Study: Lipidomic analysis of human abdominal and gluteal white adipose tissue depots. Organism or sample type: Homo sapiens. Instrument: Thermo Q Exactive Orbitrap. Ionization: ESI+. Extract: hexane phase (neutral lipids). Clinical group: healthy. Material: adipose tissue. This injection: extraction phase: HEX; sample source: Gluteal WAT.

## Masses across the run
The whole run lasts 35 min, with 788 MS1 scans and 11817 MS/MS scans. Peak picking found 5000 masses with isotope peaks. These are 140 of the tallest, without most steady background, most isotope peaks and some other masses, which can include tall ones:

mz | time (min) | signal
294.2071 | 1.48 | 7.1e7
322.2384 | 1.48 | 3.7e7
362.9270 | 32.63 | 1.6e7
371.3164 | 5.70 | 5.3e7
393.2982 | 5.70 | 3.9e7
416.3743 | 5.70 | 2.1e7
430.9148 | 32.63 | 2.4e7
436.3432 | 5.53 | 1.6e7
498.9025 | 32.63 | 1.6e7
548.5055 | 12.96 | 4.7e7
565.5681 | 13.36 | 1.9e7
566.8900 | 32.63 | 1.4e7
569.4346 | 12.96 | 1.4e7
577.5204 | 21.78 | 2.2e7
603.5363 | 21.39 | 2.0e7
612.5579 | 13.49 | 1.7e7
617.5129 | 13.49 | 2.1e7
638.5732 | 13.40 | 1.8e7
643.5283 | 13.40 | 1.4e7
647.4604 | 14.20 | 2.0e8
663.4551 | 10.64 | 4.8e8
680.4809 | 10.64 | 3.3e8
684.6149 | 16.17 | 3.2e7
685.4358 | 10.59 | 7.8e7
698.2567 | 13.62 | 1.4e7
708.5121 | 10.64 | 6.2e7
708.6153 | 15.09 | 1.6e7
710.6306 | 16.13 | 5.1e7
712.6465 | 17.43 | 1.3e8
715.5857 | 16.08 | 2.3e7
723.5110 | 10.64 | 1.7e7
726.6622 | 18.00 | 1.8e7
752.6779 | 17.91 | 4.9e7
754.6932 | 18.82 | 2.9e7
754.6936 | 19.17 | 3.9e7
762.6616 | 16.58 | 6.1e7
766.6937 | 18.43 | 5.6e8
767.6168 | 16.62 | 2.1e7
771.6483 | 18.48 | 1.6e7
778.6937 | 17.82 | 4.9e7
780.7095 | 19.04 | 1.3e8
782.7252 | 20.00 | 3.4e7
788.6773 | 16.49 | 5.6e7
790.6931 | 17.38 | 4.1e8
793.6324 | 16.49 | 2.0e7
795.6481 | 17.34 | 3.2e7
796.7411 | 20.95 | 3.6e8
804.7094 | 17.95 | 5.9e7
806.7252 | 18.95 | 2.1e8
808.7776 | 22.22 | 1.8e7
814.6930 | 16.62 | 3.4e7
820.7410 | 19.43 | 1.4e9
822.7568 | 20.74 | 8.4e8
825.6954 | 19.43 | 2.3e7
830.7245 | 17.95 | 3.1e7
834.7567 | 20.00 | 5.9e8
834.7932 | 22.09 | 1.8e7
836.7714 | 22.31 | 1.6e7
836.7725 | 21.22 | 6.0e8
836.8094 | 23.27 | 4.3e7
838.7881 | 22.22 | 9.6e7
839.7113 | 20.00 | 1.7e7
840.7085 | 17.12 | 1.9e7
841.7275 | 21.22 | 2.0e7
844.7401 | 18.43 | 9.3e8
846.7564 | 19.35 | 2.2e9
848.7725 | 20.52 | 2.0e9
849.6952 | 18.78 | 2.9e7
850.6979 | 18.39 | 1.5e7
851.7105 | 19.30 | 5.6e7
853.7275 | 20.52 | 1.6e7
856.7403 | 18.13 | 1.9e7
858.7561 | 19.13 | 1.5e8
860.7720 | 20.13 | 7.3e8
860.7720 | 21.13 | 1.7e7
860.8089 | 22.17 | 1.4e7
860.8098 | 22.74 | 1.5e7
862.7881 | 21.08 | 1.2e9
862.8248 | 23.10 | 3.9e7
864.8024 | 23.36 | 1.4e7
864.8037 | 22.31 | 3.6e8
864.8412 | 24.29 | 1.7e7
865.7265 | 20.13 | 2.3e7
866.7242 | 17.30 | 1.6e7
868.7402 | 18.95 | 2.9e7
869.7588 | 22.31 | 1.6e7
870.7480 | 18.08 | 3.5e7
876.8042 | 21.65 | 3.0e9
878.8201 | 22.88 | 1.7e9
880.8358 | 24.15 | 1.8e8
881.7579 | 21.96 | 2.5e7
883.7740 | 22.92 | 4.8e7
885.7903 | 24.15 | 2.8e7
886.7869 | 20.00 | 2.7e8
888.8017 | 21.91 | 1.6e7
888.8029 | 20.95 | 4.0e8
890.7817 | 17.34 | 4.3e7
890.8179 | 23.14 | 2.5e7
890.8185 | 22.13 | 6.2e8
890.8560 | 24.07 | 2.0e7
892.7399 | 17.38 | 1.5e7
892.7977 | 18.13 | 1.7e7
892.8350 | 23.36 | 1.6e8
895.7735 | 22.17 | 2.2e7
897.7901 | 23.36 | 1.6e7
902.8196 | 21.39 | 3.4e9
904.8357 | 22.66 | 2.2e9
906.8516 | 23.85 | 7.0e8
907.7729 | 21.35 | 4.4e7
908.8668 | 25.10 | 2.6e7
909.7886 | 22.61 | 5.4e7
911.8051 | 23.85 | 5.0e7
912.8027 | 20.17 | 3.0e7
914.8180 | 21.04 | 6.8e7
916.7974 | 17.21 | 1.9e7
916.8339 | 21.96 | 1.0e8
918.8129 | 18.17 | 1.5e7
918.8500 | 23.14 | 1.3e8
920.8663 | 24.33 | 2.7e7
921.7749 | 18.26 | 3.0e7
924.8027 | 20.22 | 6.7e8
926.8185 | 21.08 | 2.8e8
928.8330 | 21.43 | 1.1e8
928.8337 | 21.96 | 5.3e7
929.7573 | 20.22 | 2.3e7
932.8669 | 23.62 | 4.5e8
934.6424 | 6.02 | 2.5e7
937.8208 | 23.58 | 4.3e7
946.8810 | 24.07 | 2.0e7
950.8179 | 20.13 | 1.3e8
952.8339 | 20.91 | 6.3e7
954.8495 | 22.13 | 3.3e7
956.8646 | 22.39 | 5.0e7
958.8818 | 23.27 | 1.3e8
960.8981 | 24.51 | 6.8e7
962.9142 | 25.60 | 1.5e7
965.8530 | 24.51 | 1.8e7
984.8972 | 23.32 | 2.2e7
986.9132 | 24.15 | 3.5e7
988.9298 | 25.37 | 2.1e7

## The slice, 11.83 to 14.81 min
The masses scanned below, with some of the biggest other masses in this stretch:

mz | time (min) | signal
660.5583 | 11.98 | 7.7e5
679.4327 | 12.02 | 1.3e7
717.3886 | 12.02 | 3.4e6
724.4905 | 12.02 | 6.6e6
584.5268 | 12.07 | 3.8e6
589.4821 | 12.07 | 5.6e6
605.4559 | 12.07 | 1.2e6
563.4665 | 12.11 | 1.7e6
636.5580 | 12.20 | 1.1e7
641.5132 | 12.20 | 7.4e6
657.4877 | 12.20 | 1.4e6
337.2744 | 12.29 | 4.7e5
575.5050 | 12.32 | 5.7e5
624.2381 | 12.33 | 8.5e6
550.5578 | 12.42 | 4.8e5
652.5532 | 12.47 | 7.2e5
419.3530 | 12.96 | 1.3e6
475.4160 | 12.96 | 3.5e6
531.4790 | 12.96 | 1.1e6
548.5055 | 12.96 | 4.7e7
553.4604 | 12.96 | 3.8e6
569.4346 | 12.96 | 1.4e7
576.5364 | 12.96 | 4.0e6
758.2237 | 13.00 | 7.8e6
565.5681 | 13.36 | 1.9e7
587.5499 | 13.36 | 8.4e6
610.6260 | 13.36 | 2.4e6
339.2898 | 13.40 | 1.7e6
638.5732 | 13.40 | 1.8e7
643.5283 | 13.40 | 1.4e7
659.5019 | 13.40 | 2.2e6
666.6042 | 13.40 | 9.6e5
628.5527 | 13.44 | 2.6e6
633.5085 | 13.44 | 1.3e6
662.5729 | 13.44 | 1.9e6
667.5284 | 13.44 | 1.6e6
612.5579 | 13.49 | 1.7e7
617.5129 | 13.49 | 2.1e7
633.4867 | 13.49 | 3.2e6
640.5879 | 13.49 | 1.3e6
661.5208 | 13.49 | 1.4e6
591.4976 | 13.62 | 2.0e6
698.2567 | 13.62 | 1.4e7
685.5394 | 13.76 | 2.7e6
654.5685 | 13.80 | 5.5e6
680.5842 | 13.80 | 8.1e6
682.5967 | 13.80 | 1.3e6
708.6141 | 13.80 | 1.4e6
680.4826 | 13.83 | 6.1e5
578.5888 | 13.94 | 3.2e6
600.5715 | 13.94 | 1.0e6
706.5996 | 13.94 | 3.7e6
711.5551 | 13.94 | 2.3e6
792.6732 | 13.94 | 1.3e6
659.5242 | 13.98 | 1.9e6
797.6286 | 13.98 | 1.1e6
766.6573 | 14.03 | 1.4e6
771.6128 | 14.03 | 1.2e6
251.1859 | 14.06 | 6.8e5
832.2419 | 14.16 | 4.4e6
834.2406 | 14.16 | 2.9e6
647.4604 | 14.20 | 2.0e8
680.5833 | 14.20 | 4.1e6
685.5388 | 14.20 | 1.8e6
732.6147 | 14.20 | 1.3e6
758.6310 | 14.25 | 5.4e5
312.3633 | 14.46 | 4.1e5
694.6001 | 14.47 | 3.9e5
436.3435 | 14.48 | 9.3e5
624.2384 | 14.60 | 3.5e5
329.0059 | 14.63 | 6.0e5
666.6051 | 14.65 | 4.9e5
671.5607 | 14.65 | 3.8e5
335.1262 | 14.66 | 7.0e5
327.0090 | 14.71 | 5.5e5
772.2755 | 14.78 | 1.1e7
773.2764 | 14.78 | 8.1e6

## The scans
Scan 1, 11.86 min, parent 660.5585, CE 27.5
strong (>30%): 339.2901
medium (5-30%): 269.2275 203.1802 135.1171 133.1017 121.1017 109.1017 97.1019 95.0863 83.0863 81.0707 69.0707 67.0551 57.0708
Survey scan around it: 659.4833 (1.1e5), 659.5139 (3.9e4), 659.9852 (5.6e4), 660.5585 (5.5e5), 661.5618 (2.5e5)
C41H74NO5+; most likely C41H70O5 as [M+NH4]+. No structure assigned. Confidence 0.96. Likely class: Glycerolipids.
Fragment ions:
57.0708 C4H9+
67.0551 C5H7+
69.0707 C5H9+
81.0707 C6H9+
83.0863 C6H11+
95.0863 C7H11+
97.1019 C7H13+
109.1017 C8H13+
133.1017 C10H13+
203.1802 C15H23+
269.2275 C20H29+
339.2901 C21H39O3+

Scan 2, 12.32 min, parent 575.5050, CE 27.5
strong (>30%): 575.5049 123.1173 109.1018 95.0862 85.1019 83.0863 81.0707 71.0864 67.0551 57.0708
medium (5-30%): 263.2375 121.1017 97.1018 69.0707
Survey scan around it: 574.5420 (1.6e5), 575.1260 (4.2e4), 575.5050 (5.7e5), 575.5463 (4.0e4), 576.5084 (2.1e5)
C37H67O4+; most likely C37H68O5 as [M+H-H2O]+. No structure assigned. Confidence 0.95. Likely class: Glycerolipids.
Fragment ions:
57.0708 C4H9+
67.0551 C5H7+
69.0707 C5H9+
71.0864 C5H11+
81.0707 C6H9+
83.0863 C6H11+
85.1019 C6H13+
95.0862 C7H11+
97.1018 C7H13+
109.1018 C8H13+
263.2375 C18H31O+
575.5049 C37H67O4+ precursor

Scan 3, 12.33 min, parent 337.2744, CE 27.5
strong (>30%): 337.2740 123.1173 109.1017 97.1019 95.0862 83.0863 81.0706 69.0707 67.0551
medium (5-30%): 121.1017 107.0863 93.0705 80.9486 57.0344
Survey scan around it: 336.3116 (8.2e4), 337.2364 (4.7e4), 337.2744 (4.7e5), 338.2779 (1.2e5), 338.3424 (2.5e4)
Composition C21H37O3+; not identified further. Confidence 1.00.
Fragment ions:
57.0344 C3H5O+
67.0551 C5H7+
69.0707 C5H9+
81.0706 C6H9+
83.0863 C6H11+
93.0705 C7H9+
95.0862 C7H11+
97.1019 C7H13+
107.0863 C8H11+
109.1017 C8H13+
337.2740 C21H37O3+ precursor

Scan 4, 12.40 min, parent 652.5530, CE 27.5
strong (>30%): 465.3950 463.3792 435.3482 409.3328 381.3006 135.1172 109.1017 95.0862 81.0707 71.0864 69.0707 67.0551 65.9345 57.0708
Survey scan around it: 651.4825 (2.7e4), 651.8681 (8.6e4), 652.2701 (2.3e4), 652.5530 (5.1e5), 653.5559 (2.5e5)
[M+NH4]+ of TG 36:2, C39H70O6 (rule-based lipid annotation).
Fragment ions:
57.0708 C4H9+
67.0551 C5H7+
69.0707 C5H9+
71.0864 C5H11+
81.0707 C6H9+
95.0862 C7H11+
109.1017 C8H13+
381.3006 C23H41O4+
409.3328 C25H45O4+
435.3482 C27H47O4+
463.3792 C29H51O4+
465.3950 C29H53O4+

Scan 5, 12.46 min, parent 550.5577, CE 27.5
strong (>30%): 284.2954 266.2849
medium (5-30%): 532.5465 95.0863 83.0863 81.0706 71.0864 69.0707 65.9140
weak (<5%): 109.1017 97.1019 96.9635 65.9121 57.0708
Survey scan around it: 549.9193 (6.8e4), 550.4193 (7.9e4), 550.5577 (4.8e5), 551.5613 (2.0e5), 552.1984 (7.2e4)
Composition C36H72NO2+; not identified further. Confidence 0.98.
Fragment ions:
69.0707 C5H9+
71.0864 C5H11+
81.0706 C6H9+
83.0863 C6H11+
95.0863 C7H11+
97.1019 C7H13+
266.2849 C18H36N+
284.2954 C18H38NO+
532.5465 C36H70NO+

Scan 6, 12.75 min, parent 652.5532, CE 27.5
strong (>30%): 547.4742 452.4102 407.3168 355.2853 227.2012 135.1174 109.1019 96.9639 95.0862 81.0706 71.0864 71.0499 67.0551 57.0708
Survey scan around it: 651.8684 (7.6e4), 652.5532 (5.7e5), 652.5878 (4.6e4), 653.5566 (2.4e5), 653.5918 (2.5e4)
Lipid: TG 36:2 (C39H70O6, [M+NH4]+). Sum composition; the individual chains are not resolved.
Fragment ions:
57.0708 C4H9+
67.0551 C5H7+
71.0499 C4H7O+
71.0864 C5H11+
81.0706 C6H9+
95.0862 C7H11+
109.1019 C8H13+
227.2012 C14H27O2+
355.2853 C21H39O4+
407.3168 C25H43O4+
547.4742 C35H63O4+

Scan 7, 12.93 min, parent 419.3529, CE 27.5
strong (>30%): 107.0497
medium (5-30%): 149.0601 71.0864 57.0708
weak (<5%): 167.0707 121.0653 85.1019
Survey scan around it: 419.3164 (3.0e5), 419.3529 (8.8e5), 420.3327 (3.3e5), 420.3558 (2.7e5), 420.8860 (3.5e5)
Composition C27H47O3+; not identified further. Confidence 1.00. Likely class: Fatty Acyls.
Fragment ions:
57.0708 C4H9+
71.0864 C5H11+
85.1019 C6H13+
107.0497 C7H7O+
149.0601 C9H9O2+

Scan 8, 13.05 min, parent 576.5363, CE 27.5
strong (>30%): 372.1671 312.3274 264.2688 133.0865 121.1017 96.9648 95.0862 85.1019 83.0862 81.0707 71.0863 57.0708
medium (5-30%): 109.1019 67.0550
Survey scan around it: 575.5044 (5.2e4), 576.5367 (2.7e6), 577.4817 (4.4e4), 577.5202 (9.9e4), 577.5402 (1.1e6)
ceramide; Cer 18:1;O2/19:2; C37H69NO3; [M+H]+. Double-bond positions are not determined.
Fragment ions:
57.0708 C4H9+
67.0550 C5H7+
71.0863 C5H11+
81.0707 C6H9+
83.0862 C6H11+
85.1019 C6H13+
95.0862 C7H11+
109.1019 C8H13+
312.3274 C20H42NO+

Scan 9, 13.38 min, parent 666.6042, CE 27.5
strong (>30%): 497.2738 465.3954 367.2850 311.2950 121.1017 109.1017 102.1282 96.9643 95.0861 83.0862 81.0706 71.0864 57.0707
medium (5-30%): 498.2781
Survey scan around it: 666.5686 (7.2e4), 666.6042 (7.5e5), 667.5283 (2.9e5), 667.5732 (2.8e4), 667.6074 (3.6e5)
Composition C41H80NO5+; not identified further. Confidence 0.97. Likely class: Glycerolipids.
Fragment ions:
57.0707 C4H9+
71.0864 C5H11+
81.0706 C6H9+
83.0862 C6H11+
95.0861 C7H11+
109.1017 C8H13+
311.2950 C20H39O2+
367.2850 C22H39O4+
465.3954 C29H53O4+

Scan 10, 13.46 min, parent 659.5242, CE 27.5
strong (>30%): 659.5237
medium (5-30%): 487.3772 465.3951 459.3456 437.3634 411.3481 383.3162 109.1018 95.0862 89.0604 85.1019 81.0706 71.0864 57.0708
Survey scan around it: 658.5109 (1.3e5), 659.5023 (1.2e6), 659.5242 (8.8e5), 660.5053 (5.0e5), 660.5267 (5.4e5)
C39H72NaO6+; most likely C39H72O6 as [M+Na]+. No structure assigned. Confidence 0.89. Likely class: Glycerolipids. The spectrum may be mixed.
Fragment ions:
57.0708 C4H9+
71.0864 C5H11+
81.0706 C6H9+
85.1019 C6H13+
95.0862 C7H11+
109.1018 C8H13+
383.3162 C21H44NaO4+
459.3456 C27H48NaO4+
487.3772 C29H52NaO4+
659.5237 C39H72NaO6+ precursor

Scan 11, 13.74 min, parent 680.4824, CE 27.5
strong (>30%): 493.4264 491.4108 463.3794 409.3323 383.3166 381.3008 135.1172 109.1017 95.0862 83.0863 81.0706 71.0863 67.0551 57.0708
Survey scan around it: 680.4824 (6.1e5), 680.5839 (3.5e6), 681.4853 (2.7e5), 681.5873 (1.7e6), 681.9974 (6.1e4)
Composition C42H67NO4P+; not identified further. This ion alone may not settle the call. Confidence 0.97.
Fragment ions:
57.0708 C4H9+
67.0551 C5H7+
71.0863 C5H11+
81.0706 C6H9+
83.0863 C6H11+
95.0862 C7H11+
109.1017 C8H13+

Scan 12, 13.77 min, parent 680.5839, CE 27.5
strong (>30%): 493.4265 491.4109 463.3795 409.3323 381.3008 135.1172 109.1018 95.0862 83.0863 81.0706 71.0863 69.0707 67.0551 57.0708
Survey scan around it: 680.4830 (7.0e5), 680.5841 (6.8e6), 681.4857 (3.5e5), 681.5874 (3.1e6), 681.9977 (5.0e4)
Level 3: TG 38:2 | C41H74O6 | [M+NH4]+. Only the total of carbons and double bonds is known.
Fragment ions:
57.0708 C4H9+
67.0551 C5H7+
69.0707 C5H9+
71.0863 C5H11+
81.0706 C6H9+
83.0863 C6H11+
95.0862 C7H11+
109.1018 C8H13+
381.3008 C23H41O4+
409.3323 C25H45O4+
463.3795 C29H51O4+
491.4109 C31H55O4+
493.4265 C31H57O4+

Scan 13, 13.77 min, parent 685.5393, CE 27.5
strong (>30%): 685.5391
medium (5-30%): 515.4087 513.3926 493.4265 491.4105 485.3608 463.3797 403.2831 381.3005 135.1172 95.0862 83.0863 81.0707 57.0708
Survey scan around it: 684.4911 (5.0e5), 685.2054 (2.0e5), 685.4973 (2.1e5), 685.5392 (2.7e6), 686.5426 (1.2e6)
Comes out with scan 12, and together they fit one molecule, C41H74O6, as [M+NH4]+ there and [M+Na]+ here. The ion is then C41H74NaO6+.
Fragment ions:
57.0708 C4H9+
81.0707 C6H9+
83.0863 C6H11+
95.0862 C7H11+
381.3005 C21H42NaO4+
403.2831 C23H40NaO4+
513.3926 C31H54NaO4+
515.4087 C31H56NaO4+
685.5391 C41H74NaO6+ precursor

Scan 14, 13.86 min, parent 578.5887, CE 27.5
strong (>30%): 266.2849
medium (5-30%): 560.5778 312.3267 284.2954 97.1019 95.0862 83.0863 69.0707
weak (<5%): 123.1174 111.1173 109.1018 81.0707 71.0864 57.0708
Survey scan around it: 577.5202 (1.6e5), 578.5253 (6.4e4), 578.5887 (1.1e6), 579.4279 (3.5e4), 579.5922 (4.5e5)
Composition C38H76NO2+; not identified further. Confidence 1.00.
Fragment ions:
57.0708 C4H9+
69.0707 C5H9+
81.0707 C6H9+
83.0863 C6H11+
95.0862 C7H11+
97.1019 C7H13+
266.2849 C18H36N+
284.2954 C18H38NO+
312.3267 C20H42NO+
560.5778 C38H74NO+

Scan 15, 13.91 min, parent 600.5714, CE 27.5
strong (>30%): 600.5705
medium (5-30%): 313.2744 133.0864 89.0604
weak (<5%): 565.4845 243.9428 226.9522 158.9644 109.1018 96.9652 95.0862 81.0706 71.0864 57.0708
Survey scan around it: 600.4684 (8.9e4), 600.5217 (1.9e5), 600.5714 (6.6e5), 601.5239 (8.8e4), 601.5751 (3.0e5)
Composition C38H75NNaO2+; not identified further. This ion alone may not settle the call. Confidence 0.96.
Fragment ions:
57.0708 C4H9+
71.0864 C5H11+
81.0706 C6H9+
95.0862 C7H11+
109.1018 C8H13+
600.5705 C38H75NNaO2+ precursor

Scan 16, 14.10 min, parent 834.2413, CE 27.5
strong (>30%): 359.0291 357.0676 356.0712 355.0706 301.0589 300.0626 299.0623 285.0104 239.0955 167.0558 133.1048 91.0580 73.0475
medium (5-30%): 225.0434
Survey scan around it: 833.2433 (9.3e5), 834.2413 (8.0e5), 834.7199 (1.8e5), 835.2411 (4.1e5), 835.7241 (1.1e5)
No confident formula. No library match.

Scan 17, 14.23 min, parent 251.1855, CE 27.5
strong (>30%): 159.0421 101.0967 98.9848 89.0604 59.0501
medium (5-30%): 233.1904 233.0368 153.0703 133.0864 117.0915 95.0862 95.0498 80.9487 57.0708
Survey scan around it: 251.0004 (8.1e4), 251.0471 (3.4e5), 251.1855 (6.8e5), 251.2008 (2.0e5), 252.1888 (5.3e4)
C12H27O5+; most likely C12H26O5 as [M+H]+. No structure assigned. Confidence 0.96. The spectrum may be mixed.
Fragment ions:
57.0708 C4H9+
59.0501 C3H7O+
89.0604 C4H9O2+
95.0498 C6H7O+
95.0862 C7H11+
101.0967 C6H13O+
117.0915 C6H13O2+
133.0864 C6H13O3+

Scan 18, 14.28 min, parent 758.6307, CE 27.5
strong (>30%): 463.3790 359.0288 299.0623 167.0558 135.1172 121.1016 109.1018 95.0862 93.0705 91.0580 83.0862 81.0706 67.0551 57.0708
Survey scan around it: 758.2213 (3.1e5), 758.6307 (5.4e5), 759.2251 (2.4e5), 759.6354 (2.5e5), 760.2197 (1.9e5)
The ion is best explained as C47H84NO6+.
Fragment ions:
57.0708 C4H9+
67.0551 C5H7+
81.0706 C6H9+
83.0862 C6H11+
93.0705 C7H9+
95.0862 C7H11+
109.1018 C8H13+
167.0558 C5H11O6+
463.3790 C29H51O4+

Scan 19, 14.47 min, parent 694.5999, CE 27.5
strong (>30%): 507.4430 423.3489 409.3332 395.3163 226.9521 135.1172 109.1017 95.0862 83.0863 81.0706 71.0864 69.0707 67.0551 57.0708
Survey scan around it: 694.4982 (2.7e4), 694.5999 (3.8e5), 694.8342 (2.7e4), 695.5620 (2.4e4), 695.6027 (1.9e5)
Lipid: TG 39:2 (C42H76O6, [M+NH4]+).
Fragment ions:
57.0708 C4H9+
67.0551 C5H7+
69.0707 C5H9+
71.0864 C5H11+
81.0706 C6H9+
83.0863 C6H11+
95.0862 C7H11+
109.1017 C8H13+
395.3163 C24H43O4+
409.3332 C25H45O4+
423.3489 C26H47O4+
507.4430 C32H59O4+

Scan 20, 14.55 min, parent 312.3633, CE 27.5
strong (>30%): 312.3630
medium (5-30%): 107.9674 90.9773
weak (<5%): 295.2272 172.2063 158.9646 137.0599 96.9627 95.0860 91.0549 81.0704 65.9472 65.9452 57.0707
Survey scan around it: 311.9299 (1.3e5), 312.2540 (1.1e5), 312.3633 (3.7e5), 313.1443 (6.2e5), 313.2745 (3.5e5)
Ion formula probably C21H46N+. The call may need more than this one scan. The spectrum may be mixed.

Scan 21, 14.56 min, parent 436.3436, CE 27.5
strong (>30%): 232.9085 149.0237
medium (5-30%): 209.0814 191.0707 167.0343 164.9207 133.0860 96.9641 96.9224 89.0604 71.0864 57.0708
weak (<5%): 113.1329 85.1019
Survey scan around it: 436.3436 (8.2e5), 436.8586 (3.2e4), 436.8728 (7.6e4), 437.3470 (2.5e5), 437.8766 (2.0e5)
Tentatively Diisononyl phthalate, CC(C)CCCCCCOC(=O)c1ccccc1C(=O)OCCCCCCC(C)C or a related isomer (C26H42O4, [M+NH4]+). Confidence 0.67. Likely class: Benzene and substituted derivatives.
Fragment ions:
57.0708 C4H9+
71.0864 C5H11+
113.1329 C8H17+
149.0237 C8H5O3+
167.0343 C8H7O4+
191.0707 C11H11O3+
209.0814 C11H13O4+
Candidates for C26H42O4 [M+NH4]+, with the chance of each:
Diisononyl phthalate, CC(C)CCCCCCOC(=O)c1ccccc1C(=O)OCCCCCCC(C)C, p=27%
3-O-pentadecyl 1-O-propyl benzene-1,3-dicarboxylate, CCCCCCCCCCCCCCCOC(=O)c1cccc(C(=O)OCCC)c1, p=3%
Dinonyl phthalate, CCCCCCCCCOC(=O)c1ccccc1C(=O)OCCCCCCCCC, p=3%
Octyl decyl phthalate, CCCCCCCCCCOC(=O)c1ccccc1C(=O)OCCCCCCCC, p=3%
something else, p=64%

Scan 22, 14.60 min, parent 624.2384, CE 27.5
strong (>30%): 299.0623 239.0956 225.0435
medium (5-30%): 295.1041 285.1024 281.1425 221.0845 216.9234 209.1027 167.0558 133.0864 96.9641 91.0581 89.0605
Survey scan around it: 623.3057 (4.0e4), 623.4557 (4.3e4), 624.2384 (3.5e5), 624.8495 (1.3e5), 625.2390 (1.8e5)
Reads as siloxane background ion. Confidence 0.95.

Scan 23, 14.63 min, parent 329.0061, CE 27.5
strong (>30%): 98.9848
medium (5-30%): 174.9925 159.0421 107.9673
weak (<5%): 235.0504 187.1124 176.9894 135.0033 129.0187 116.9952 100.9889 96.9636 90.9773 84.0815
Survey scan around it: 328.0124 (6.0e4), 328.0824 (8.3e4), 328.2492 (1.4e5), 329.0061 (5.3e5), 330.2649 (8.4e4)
Ion formula probably C9H19Cl3O4P+. Confidence 0.86. Likely class: Organic phosphoric acids and derivatives. The selected precursor is its M+2 isotope peak.

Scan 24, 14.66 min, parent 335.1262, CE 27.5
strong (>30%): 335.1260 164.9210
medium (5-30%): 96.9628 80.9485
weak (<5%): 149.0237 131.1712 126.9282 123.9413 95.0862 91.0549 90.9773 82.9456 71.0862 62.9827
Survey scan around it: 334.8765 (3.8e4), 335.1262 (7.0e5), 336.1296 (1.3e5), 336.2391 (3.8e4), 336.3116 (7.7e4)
Composition C19H20NaO4+; not identified further. This ion alone may not settle the call.

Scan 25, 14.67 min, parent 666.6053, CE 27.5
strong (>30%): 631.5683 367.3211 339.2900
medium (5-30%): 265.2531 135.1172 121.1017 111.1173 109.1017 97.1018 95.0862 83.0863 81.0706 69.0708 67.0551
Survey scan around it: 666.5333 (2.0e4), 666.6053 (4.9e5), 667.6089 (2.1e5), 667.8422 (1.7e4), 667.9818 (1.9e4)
Level 3: DG 18:1_20:1 | C41H76O5 | [M+NH4]+.
Fragment ions:
67.0551 C5H7+
69.0708 C5H9+
81.0706 C6H9+
83.0863 C6H11+
95.0862 C7H11+
97.1018 C7H13+
109.1017 C8H13+
111.1173 C8H15+
265.2531 C18H33O+
339.2900 C21H39O3+
631.5683 C41H75O4+

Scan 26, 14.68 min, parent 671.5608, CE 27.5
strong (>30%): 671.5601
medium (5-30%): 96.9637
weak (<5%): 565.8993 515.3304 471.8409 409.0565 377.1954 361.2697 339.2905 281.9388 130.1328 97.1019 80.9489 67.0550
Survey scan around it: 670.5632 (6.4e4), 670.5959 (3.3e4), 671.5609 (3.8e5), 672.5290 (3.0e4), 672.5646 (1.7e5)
Elutes with scan 25, and together they fit one molecule, C41H76O5, as [M+NH4]+ there and [M+Na]+ here. So this ion is probably C41H76NaO5+.

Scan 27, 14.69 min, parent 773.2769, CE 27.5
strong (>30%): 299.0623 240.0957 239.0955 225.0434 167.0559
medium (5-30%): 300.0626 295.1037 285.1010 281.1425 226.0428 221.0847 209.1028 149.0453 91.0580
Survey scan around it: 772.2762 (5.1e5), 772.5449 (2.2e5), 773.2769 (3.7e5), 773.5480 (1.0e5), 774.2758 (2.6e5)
Reads as siloxane background ion. Confidence 0.95.

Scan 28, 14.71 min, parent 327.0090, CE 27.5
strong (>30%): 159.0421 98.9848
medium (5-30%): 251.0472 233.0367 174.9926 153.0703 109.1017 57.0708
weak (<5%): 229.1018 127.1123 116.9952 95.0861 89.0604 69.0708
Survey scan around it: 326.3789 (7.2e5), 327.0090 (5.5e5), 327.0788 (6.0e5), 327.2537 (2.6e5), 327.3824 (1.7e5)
Ion formula probably C9H19Cl3O4P+. The spectrum may be mixed.

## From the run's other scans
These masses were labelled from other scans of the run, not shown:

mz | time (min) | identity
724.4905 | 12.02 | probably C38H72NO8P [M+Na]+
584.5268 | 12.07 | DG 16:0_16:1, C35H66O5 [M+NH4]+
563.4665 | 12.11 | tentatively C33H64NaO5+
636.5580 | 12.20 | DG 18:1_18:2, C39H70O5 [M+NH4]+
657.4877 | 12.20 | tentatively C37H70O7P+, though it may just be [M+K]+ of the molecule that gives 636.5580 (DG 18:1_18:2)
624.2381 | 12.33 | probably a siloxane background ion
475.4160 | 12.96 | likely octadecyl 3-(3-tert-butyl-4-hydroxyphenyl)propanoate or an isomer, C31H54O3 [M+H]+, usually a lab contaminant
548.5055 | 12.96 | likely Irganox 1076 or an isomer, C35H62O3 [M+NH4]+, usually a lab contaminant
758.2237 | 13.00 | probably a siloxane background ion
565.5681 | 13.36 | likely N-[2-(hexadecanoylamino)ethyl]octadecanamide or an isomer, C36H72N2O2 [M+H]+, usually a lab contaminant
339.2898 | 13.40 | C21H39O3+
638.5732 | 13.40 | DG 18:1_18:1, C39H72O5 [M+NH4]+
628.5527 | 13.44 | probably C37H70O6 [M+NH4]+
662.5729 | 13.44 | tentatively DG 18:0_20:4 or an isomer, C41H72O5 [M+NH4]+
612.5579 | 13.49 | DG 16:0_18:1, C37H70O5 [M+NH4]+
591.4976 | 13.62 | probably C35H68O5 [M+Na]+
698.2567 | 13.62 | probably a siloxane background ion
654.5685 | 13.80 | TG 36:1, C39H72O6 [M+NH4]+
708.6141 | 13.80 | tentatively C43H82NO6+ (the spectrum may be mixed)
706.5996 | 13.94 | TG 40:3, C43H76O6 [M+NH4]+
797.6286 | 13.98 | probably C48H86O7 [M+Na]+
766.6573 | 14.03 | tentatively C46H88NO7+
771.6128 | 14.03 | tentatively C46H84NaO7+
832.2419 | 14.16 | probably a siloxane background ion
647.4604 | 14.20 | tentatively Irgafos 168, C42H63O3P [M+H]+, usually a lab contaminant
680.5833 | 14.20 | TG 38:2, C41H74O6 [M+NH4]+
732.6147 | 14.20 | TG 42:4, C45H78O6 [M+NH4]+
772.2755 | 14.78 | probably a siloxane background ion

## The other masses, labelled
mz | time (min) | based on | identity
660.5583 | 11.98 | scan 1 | probably C41H70O5 [M+NH4]+
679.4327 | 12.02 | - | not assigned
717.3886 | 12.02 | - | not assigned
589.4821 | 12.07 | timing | probably [M+Na]+ of the molecule that gives 584.5268 (DG 16:0_16:1)
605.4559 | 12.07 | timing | probably [M+K]+ of the molecule that gives 584.5268 (DG 16:0_16:1)
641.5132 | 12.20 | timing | probably [M+Na]+ of the molecule that gives 636.5580 (DG 18:1_18:2)
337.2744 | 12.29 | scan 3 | C21H37O3+
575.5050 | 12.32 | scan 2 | probably C37H68O5 [M+H-H2O]+
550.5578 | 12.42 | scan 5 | C36H72NO2+
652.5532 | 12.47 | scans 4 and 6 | TG 36:2, C39H70O6 [M+NH4]+
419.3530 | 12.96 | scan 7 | C27H47O3+
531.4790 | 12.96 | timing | probably [M+H]+ of the molecule that gives 548.5055 (likely Irganox 1076 or an isomer), usually a lab contaminant
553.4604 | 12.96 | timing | probably [M+Na]+ of the molecule that gives 548.5055 (likely Irganox 1076 or an isomer), usually a lab contaminant
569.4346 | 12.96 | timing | probably [M+K]+ of the molecule that gives 548.5055 (likely Irganox 1076 or an isomer), usually a lab contaminant
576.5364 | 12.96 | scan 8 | Cer 18:1;O2/19:2, C37H69NO3 [M+H]+
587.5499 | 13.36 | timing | probably [M+Na]+ of the molecule that gives 565.5681 (likely N-[2-(hexadecanoylamino)ethyl]octadecanamide or an isomer), usually a lab contaminant
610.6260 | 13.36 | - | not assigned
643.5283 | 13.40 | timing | probably [M+Na]+ of the molecule that gives 638.5732 (DG 18:1_18:1)
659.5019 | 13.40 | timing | probably [M+K]+ of the molecule that gives 638.5732 (DG 18:1_18:1)
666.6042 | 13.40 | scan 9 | C41H80NO5+
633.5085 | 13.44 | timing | probably [M+Na]+ of the molecule that gives 628.5527 (C37H70O6)
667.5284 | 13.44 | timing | probably [M+Na]+ of the molecule that gives 662.5729 (tentatively DG 18:0_20:4 or an isomer)
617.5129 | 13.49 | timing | probably [M+Na]+ of the molecule that gives 612.5579 (DG 16:0_18:1)
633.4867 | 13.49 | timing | probably [M+K]+ of the molecule that gives 612.5579 (DG 16:0_18:1)
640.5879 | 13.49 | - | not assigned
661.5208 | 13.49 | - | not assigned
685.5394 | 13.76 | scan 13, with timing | probably [M+Na]+ of the molecule that gives 680.5842 (TG 38:2)
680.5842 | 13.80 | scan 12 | TG 38:2, C41H74O6 [M+NH4]+
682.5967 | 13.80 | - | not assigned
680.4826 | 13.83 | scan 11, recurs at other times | probably C42H67NO4P+ (perhaps background, or a peak's tail)
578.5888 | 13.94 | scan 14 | C38H76NO2+
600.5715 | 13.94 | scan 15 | probably C38H75NNaO2+
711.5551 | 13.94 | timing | probably [M+Na]+ of the molecule that gives 706.5996 (TG 40:3)
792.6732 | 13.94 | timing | probably [M+NH4]+ of the molecule that gives 797.6286 (C48H86O7)
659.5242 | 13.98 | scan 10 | probably C39H72O6 [M+Na]+ (the spectrum may be mixed)
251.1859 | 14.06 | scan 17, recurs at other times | probably C12H26O5 [M+H]+ (the spectrum may be mixed) (perhaps background, or a peak's tail)
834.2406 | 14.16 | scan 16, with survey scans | probably an isotope peak of 832.2419
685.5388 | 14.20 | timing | probably [M+Na]+ of the molecule that gives 680.5833 (TG 38:2)
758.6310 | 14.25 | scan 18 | C47H84NO6+
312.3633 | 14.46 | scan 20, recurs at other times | tentatively C21H46N+ (the spectrum may be mixed) (perhaps background, or a peak's tail)
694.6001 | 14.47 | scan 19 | TG 39:2, C42H76O6 [M+NH4]+
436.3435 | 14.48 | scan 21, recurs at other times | tentatively Diisononyl phthalate or an isomer, C26H42O4 [M+NH4]+, usually a lab contaminant (perhaps background, or a peak's tail)
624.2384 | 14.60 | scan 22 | probably a siloxane background ion
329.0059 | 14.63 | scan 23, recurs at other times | perhaps an isotope peak of C9H19Cl3O4P+ (perhaps background, or a peak's tail)
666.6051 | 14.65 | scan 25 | DG 18:1_20:1, C41H76O5 [M+NH4]+
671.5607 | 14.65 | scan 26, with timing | probably [M+Na]+ of the molecule that gives 666.6051 (DG 18:1_20:1)
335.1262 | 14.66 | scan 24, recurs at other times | probably C19H20NaO4+ (perhaps background, or a peak's tail)
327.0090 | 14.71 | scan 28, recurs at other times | tentatively C9H19Cl3O4P+ (the spectrum may be mixed) (perhaps background, or a peak's tail)
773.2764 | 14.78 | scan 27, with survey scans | probably an isotope peak of 772.2755

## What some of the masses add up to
- At 12.07 min, 3 masses probably come from one molecule, DG 16:0_16:1 (C35H66O5): 584.5268 [M+NH4]+, 589.4821 [M+Na]+ and 605.4559 [M+K]+.
- At 12.20 min, 2 masses probably come from one molecule, DG 18:1_18:2 (C39H70O5): 636.5580 [M+NH4]+ and 641.5132 [M+Na]+.
- At 12.96 min, 4 masses probably come from one molecule, likely Irganox 1076 or an isomer (C35H62O3), usually a lab contaminant: 548.5055 [M+NH4]+, 531.4790 [M+H]+, 553.4604 [M+Na]+ and 569.4346 [M+K]+.
- At 13.36 min, 2 masses probably come from one molecule, likely N-[2-(hexadecanoylamino)ethyl]octadecanamide or an isomer (C36H72N2O2), usually a lab contaminant: 565.5681 [M+H]+ and 587.5499 [M+Na]+.
- At 13.40 min, 3 masses probably come from one molecule, DG 18:1_18:1 (C39H72O5): 638.5732 [M+NH4]+, 643.5283 [M+Na]+ and 659.5019 [M+K]+.
- At 13.44 min, 2 masses probably come from one molecule, tentatively DG 18:0_20:4 or an isomer (C41H72O5): 662.5729 [M+NH4]+ and 667.5284 [M+Na]+.
- At 13.44 min, 2 masses probably come from one molecule, C37H70O6: 628.5527 [M+NH4]+ and 633.5085 [M+Na]+.
- At 13.49 min, 3 masses probably come from one molecule, DG 16:0_18:1 (C37H70O5): 612.5579 [M+NH4]+, 617.5129 [M+Na]+ and 633.4867 [M+K]+.
- At 13.80 min, 2 masses probably come from one molecule, TG 38:2 (C41H74O6): 680.5842 [M+NH4]+ and 685.5394 [M+Na]+.
- At 13.94 min, 2 masses probably come from one molecule, TG 40:3 (C43H76O6): 706.5996 [M+NH4]+ and 711.5551 [M+Na]+.
- At 13.98 min, 2 masses probably come from one molecule, C48H86O7: 797.6286 [M+Na]+ and 792.6732 [M+NH4]+.
- At 14.20 min, 2 masses probably come from one molecule, TG 38:2 (C41H74O6): 680.5833 [M+NH4]+ and 685.5388 [M+Na]+.
- At 14.65 min, 2 masses probably come from one molecule, DG 18:1_20:1 (C41H76O5): 666.6051 [M+NH4]+ and 671.5607 [M+Na]+.